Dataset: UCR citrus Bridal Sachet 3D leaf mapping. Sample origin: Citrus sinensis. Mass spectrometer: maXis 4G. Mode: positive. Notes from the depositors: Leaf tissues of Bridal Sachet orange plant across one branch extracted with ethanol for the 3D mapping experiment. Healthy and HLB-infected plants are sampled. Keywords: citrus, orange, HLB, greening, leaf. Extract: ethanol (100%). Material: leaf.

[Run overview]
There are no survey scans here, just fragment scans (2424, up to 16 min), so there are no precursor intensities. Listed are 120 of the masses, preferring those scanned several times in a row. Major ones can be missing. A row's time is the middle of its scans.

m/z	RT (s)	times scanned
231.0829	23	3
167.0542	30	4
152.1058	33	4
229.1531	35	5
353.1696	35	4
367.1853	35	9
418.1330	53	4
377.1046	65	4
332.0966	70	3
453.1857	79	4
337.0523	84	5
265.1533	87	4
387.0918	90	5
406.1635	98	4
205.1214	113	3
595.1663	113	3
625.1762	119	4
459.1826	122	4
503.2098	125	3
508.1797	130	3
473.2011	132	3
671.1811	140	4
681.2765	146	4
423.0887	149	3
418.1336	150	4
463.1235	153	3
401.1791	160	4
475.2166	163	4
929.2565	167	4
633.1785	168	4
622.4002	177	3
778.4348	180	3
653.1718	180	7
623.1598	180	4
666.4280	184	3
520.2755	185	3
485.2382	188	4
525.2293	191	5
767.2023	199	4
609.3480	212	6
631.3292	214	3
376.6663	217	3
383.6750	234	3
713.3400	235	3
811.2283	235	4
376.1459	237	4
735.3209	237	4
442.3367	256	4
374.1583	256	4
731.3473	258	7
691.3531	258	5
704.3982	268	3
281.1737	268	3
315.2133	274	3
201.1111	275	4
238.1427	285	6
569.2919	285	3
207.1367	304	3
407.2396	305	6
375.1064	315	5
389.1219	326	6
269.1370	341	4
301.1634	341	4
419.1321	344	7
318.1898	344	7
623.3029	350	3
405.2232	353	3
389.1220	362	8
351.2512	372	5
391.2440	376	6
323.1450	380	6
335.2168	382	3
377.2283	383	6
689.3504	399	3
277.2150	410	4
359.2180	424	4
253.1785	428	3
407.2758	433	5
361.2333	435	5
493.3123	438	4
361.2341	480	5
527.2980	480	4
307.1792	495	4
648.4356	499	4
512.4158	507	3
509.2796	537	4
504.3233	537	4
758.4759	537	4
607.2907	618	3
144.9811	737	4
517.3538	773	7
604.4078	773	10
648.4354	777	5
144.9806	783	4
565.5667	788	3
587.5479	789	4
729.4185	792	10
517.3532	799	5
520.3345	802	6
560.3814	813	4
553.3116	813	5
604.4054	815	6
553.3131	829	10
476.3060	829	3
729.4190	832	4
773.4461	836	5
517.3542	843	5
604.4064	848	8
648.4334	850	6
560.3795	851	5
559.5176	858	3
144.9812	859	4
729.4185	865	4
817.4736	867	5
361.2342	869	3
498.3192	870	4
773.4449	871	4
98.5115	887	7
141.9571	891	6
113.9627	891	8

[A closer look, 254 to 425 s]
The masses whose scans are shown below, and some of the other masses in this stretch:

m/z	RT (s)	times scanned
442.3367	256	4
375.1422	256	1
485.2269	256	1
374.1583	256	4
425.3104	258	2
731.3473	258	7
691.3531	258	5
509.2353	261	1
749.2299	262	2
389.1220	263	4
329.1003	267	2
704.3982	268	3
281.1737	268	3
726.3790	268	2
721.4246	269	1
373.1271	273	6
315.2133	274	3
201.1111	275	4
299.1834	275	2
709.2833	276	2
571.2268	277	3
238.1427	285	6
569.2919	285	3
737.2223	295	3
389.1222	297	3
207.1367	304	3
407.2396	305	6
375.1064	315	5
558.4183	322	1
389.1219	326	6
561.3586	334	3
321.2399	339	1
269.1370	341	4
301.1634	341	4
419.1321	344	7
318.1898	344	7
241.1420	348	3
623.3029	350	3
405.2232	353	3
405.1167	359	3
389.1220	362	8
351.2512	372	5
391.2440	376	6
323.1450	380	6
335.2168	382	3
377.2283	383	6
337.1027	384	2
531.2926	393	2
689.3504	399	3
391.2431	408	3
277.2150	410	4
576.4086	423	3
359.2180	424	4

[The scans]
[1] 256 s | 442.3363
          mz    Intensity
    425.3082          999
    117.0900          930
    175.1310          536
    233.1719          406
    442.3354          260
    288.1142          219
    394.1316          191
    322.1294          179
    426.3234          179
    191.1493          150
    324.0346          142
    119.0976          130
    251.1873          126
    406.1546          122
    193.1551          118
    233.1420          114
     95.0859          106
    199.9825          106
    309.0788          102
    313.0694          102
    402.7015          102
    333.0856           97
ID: Tentatively PPG (7), CC(O)COC(C)COC(C)COC(C)COC(C)COC(C)COC(C)CO (C21H44O8, [M+NH4]+). Confidence 0.58.
Assigned peaks:
- 95.0859 C7H11+
- 117.0900 C6H13O2+
- 175.1310 C9H19O3+
- 233.1719 C12H25O4+
- 425.3082 C21H45O8+ loss of NH3
- 442.3354 C21H48NO8+ precursor
Possible structures for C21H44O8 [M+NH4]+ (probability):
- PPG (7), CC(O)COC(C)COC(C)COC(C)COC(C)COC(C)COC(C)CO, p=0.58
- something else, p=0.42

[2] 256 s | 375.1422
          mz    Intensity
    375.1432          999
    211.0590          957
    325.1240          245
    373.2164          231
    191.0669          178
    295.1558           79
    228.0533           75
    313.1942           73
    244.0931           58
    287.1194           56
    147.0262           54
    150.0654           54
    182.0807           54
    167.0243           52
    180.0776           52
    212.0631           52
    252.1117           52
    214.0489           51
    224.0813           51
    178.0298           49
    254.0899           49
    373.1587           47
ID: Ion C20H23O7+, likely [M+H]+ of C20H22O7; structure open. This scan alone may not settle the call. Confidence 0.78.
Assigned peaks:
- 211.0590 C10H11O5+
- 325.1240 C16H21O7+ loss of C4H2
- 375.1432 C20H23O7+ precursor
Possible structures for C20H22O7 [M+H]+ (probability):
- COc1ccc(C=CC(=O)c2c(O)cc(OC)c(OC)c2OC)c(OC)c1, p=0.05
- COc1ccc(C=CC(=O)c2c(O)cc(OC)c(OC)c2OC)cc1OC, p=0.04
- COc1ccc(OC)c(C=CC(=O)c2c(OC)cc(OC)c(OC)c2O)c1, p=0.04
- something else, p=0.87

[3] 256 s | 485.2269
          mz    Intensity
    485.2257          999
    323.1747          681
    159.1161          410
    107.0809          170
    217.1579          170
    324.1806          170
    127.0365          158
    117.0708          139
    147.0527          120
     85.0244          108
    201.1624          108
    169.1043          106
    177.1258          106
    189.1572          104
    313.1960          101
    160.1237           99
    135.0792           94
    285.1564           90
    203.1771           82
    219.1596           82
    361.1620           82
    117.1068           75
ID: Neutral losses: C6H10O5 to 323.1747. No confident formula. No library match.

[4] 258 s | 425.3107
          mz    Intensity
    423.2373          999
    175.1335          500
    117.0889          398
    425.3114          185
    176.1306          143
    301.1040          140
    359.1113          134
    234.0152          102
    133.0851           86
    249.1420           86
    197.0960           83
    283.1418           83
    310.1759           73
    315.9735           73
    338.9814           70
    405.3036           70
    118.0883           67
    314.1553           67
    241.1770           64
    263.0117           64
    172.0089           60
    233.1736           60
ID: Appears at about the same time as scan 1, and together they fit one molecule, C21H44O8, as [M+NH4]+ there and [M+H]+ here. That would make the ion C21H45O8+.

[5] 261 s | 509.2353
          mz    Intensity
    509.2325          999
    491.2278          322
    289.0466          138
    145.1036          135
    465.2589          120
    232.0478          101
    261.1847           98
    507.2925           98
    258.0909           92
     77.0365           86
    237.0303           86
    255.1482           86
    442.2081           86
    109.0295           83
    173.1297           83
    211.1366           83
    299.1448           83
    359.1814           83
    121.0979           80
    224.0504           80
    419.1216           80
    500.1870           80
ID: No confident formula. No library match.

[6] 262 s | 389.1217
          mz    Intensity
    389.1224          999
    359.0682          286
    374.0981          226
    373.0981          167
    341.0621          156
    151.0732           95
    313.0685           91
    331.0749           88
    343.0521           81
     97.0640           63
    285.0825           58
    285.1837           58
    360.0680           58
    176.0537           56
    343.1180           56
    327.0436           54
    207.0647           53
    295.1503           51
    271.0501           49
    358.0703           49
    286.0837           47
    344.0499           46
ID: Ion C20H21O8+, likely [M+H]+ of C20H20O8; structure open.

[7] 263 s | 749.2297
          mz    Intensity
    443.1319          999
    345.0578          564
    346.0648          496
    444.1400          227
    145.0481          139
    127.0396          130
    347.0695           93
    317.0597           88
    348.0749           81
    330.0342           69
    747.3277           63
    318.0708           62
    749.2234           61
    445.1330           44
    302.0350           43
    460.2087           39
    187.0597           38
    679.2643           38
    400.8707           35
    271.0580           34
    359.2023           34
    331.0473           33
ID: Ion formula probably C35H41O18+. Confidence 0.81.
Assigned peaks:
- 127.0396 C6H7O3+
- 145.0481 C6H9O4+
- 345.0578 C17H13O8+
- 443.1319 C23H23O9+
- 445.1330 C19H25O12+
- 749.2234 C35H41O18+ precursor

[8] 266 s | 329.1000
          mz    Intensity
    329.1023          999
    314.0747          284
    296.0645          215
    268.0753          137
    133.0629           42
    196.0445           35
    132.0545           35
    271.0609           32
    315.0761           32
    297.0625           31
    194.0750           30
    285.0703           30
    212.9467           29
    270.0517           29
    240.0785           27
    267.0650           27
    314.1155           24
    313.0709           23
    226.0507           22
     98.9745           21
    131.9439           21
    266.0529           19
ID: Ion C18H17O6+, likely [M+H]+ of C18H16O6; structure open. Confidence 0.90.
Assigned peaks:
- 133.0629 C9H9O+
- 267.0650 C16H11O4+ loss of C2H6O2
- 271.0609 C15H11O5+ loss of C3H6O
- 313.0709 C17H13O6+ loss of CH4
- 329.1023 C18H17O6+ precursor
Possible structures for C18H16O6 [M+H]+ (probability):
- COc1ccc(-c2cc(=O)c3c(OC)c(O)c(OC)cc3o2)cc1, p=0.10
- something else, p=0.90

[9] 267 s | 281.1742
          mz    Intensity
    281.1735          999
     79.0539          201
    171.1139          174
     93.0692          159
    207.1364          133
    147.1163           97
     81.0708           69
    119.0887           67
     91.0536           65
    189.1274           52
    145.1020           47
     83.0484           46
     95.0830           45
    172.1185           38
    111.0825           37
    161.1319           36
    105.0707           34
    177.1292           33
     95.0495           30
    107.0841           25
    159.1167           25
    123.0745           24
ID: Ion C16H25O4+, likely [M+H]+ of C16H24O4; structure open. Confidence 0.85.
Assigned peaks:
- 79.0539 C6H7+
- 81.0708 C6H9+
- 83.0484 C5H7O+
- 91.0536 C7H7+
- 93.0692 C7H9+
- 95.0495 C6H7O+
- 105.0707 C8H9+
- 107.0841 C8H11+
- 145.1020 C11H13+
- 147.1163 C11H15+
- 159.1167 C12H15+
- 161.1319 C12H17+
- 189.1274 C13H17O+ loss of C3H8O3
- 207.1364 C13H19O2+ loss of C3H6O2
- 281.1735 C16H25O4+ precursor
Possible structures for C16H24O4 [M+H]+ (probability):
- CC1CCCC=CC2CC(O)CC2C(O)C=CC(=O)O1, p=0.12
- 1,3-dioxan-5-yl 5-(2-bicyclo[2.2.1]hept-5-enyl)pentanoate, O=C(CCCCC1CC2C=CC1C2)OC1COCOC1, p=0.04
- something else, p=0.84

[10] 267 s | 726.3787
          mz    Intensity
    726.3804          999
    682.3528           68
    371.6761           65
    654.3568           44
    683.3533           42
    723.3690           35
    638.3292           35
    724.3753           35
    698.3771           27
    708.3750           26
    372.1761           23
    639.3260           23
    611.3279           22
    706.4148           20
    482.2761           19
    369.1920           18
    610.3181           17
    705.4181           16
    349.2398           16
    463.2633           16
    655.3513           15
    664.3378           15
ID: Ion formula probably C34H53N7NaO9+. Confidence 0.58.
Assigned peaks:
- 349.2398 C22H29N4+
- 698.3771 C33H53N7NaO8+ loss of CO

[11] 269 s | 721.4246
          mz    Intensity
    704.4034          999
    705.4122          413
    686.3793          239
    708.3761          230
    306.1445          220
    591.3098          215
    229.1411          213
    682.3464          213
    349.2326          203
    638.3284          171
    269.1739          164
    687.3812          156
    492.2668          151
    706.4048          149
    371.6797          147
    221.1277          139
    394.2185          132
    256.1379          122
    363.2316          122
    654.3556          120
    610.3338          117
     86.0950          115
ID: Ion C34H57N8O9+, likely [M+NH4]+ of C34H53N7O9; structure open. This ion alone may not settle the call. Confidence 0.71.
Assigned peaks:
- 86.0950 C5H12N+
- 221.1277 C12H17N2O2+
- 610.3338 C31H44N7O6+
- 654.3556 C33H48N7O7+
- 686.3793 C34H52N7O8+ loss of H2O + NH3
- 687.3812 C33H51N8O8+

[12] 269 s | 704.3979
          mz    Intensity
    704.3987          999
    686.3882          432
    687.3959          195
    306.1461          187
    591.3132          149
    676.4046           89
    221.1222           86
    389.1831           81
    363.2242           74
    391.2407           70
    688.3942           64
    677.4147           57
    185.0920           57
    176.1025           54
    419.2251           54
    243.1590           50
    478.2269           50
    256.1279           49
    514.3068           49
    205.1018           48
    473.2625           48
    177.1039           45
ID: Appears at about the same time as scan 11, and together they fit one molecule, C34H53N7O9, as [M+NH4]+ there and [M+H]+ here. That would make the ion C34H54N7O9+.
Assigned peaks:
- 176.1025 C6H14N3O3+
- 185.0920 C8H13N2O3+
- 389.1831 C19H25N4O5+
- 676.4046 C33H54N7O8+ loss of CO
- 686.3882 C34H52N7O8+ loss of H2O
- 704.3987 C34H54N7O9+ precursor

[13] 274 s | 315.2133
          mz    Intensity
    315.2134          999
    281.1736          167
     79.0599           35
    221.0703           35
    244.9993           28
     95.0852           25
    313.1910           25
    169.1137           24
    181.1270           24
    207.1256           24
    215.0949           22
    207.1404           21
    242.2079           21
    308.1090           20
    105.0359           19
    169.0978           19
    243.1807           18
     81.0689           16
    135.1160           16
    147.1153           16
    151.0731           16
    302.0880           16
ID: The ion is C15H32NaO5+. This ion alone may not settle the call.

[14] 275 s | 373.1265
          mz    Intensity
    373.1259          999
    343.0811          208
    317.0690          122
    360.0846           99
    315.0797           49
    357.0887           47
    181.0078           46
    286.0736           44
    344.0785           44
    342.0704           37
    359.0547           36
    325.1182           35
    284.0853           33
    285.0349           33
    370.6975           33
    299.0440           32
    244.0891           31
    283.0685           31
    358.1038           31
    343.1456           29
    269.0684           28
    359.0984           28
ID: The ion is C20H21O7+. This scan alone may not settle the call.

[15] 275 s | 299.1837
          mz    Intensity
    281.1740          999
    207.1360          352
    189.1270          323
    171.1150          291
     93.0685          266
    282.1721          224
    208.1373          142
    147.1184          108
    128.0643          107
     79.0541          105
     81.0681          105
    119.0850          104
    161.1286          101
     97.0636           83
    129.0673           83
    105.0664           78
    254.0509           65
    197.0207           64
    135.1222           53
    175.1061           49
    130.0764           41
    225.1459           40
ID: Tentatively Artemether, COC1OC2OC3(C)CCC4C(C)CCC(C1C)C24OO3 (C16H26O5, [M+H]+). This scan alone may not settle the call. Confidence 0.53.
Assigned peaks:
- 79.0541 C6H7+
- 81.0681 C6H9+
- 93.0685 C7H9+
- 97.0636 C6H9O+
- 119.0850 C9H11+
- 171.1150 C13H15+
- 189.1270 C13H17O+
- 207.1360 C13H19O2+ loss of C3H8O3
- 225.1459 C13H21O3+ loss of C3H6O2
- 281.1740 C16H25O4+ loss of H2O
Possible structures for C16H26O5 [M+H]+ (probability):
- Artemether, COC1OC2OC3(C)CCC4C(C)CCC(C1C)C24OO3, p=0.53
- something else, p=0.47

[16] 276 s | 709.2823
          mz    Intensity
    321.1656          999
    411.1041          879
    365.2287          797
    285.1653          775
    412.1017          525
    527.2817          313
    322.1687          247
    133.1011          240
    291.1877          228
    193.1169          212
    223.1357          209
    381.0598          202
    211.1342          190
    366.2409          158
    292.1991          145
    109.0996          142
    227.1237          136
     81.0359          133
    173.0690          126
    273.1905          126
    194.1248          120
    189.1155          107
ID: By mass alone: 133.1011 C10H13+. No confident formula. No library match.

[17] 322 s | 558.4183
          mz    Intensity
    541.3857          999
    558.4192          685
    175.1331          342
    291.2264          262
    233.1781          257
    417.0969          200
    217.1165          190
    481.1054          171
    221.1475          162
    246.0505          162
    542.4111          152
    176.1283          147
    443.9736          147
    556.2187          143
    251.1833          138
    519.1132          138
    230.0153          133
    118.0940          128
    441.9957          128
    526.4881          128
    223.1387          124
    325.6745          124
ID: The ion is C27H60NO10+. This scan alone may not settle the call.

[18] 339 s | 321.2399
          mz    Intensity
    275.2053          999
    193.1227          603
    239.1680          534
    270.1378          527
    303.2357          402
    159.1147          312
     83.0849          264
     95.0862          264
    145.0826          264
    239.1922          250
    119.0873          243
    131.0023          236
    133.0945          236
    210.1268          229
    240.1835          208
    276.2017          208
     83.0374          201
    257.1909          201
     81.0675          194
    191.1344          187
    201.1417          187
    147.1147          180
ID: Ion formula probably C20H33O3+. This scan alone may not settle the call. Much of the strong signal is not assigned to this ion.

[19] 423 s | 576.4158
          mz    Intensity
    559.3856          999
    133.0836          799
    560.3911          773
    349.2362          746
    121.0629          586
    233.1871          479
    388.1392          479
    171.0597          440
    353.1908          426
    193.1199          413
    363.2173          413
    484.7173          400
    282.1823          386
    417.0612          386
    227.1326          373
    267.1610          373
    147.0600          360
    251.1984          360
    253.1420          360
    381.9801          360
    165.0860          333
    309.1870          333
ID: The ion is C30H58NO9+. This scan alone may not settle the call.

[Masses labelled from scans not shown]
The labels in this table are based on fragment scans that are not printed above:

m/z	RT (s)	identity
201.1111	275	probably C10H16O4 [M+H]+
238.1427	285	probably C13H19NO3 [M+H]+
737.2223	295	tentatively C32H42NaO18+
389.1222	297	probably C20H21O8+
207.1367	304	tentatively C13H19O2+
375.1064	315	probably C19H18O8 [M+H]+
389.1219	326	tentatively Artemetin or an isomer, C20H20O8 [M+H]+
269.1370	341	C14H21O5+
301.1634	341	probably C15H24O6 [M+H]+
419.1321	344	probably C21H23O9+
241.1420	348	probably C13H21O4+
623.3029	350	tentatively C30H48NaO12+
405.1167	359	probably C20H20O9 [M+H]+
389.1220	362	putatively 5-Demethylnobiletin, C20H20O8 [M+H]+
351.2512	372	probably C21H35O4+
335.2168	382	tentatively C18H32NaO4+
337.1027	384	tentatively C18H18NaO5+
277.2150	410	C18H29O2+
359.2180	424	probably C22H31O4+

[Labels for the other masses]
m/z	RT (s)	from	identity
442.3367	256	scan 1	tentatively PPG (7), C21H44O8 [M+NH4]+, usually a lab contaminant
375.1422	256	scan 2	probably C20H22O7 [M+H]+
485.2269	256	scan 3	unknown
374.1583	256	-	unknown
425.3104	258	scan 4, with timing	probably [M+H]+ of the molecule that gives 442.3367 (tentatively PPG (7)), usually a lab contaminant
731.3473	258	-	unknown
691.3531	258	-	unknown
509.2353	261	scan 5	unknown
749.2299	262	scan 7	tentatively C35H41O18+
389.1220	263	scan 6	probably C20H20O8 [M+H]+
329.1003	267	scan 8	probably C18H16O6 [M+H]+
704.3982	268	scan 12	probably C34H53N7O9 [M+H]+
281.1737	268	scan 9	probably C16H24O4 [M+H]+
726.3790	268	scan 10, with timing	probably [M+Na]+ of the molecule that gives 704.3982 (C34H53N7O9)
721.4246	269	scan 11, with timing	probably [M+NH4]+ of the molecule that gives 704.3982 (C34H53N7O9)
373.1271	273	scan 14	probably C20H21O7+
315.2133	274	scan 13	probably C15H32NaO5+
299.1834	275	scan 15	tentatively Artemether, C16H26O5 [M+H]+
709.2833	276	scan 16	unknown
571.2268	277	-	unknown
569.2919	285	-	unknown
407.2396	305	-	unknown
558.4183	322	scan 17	probably C27H60NO10+
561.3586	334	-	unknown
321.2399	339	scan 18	tentatively C20H33O3+ (the spectrum may be mixed)
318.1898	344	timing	probably [M+NH4]+ of the molecule that gives 301.1634 (C15H24O6)
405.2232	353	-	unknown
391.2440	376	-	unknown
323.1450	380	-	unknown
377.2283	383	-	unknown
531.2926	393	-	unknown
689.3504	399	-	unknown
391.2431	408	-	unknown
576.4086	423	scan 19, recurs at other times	probably C30H58NO9+ (perhaps background, or a peak's tail)

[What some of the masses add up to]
- At 256 s, 2 masses probably come from one molecule, tentatively PPG (7) (C21H44O8), usually a lab contaminant: 442.3367 [M+NH4]+ and 425.3104 [M+H]+.
- At 268 s, 3 masses probably come from one molecule, C34H53N7O9: 704.3982 [M+H]+, 726.3790 [M+Na]+ and 721.4246 [M+NH4]+.
- At 341 s, 2 masses probably come from one molecule, C15H24O6: 301.1634 [M+H]+ and 318.1898 [M+NH4]+.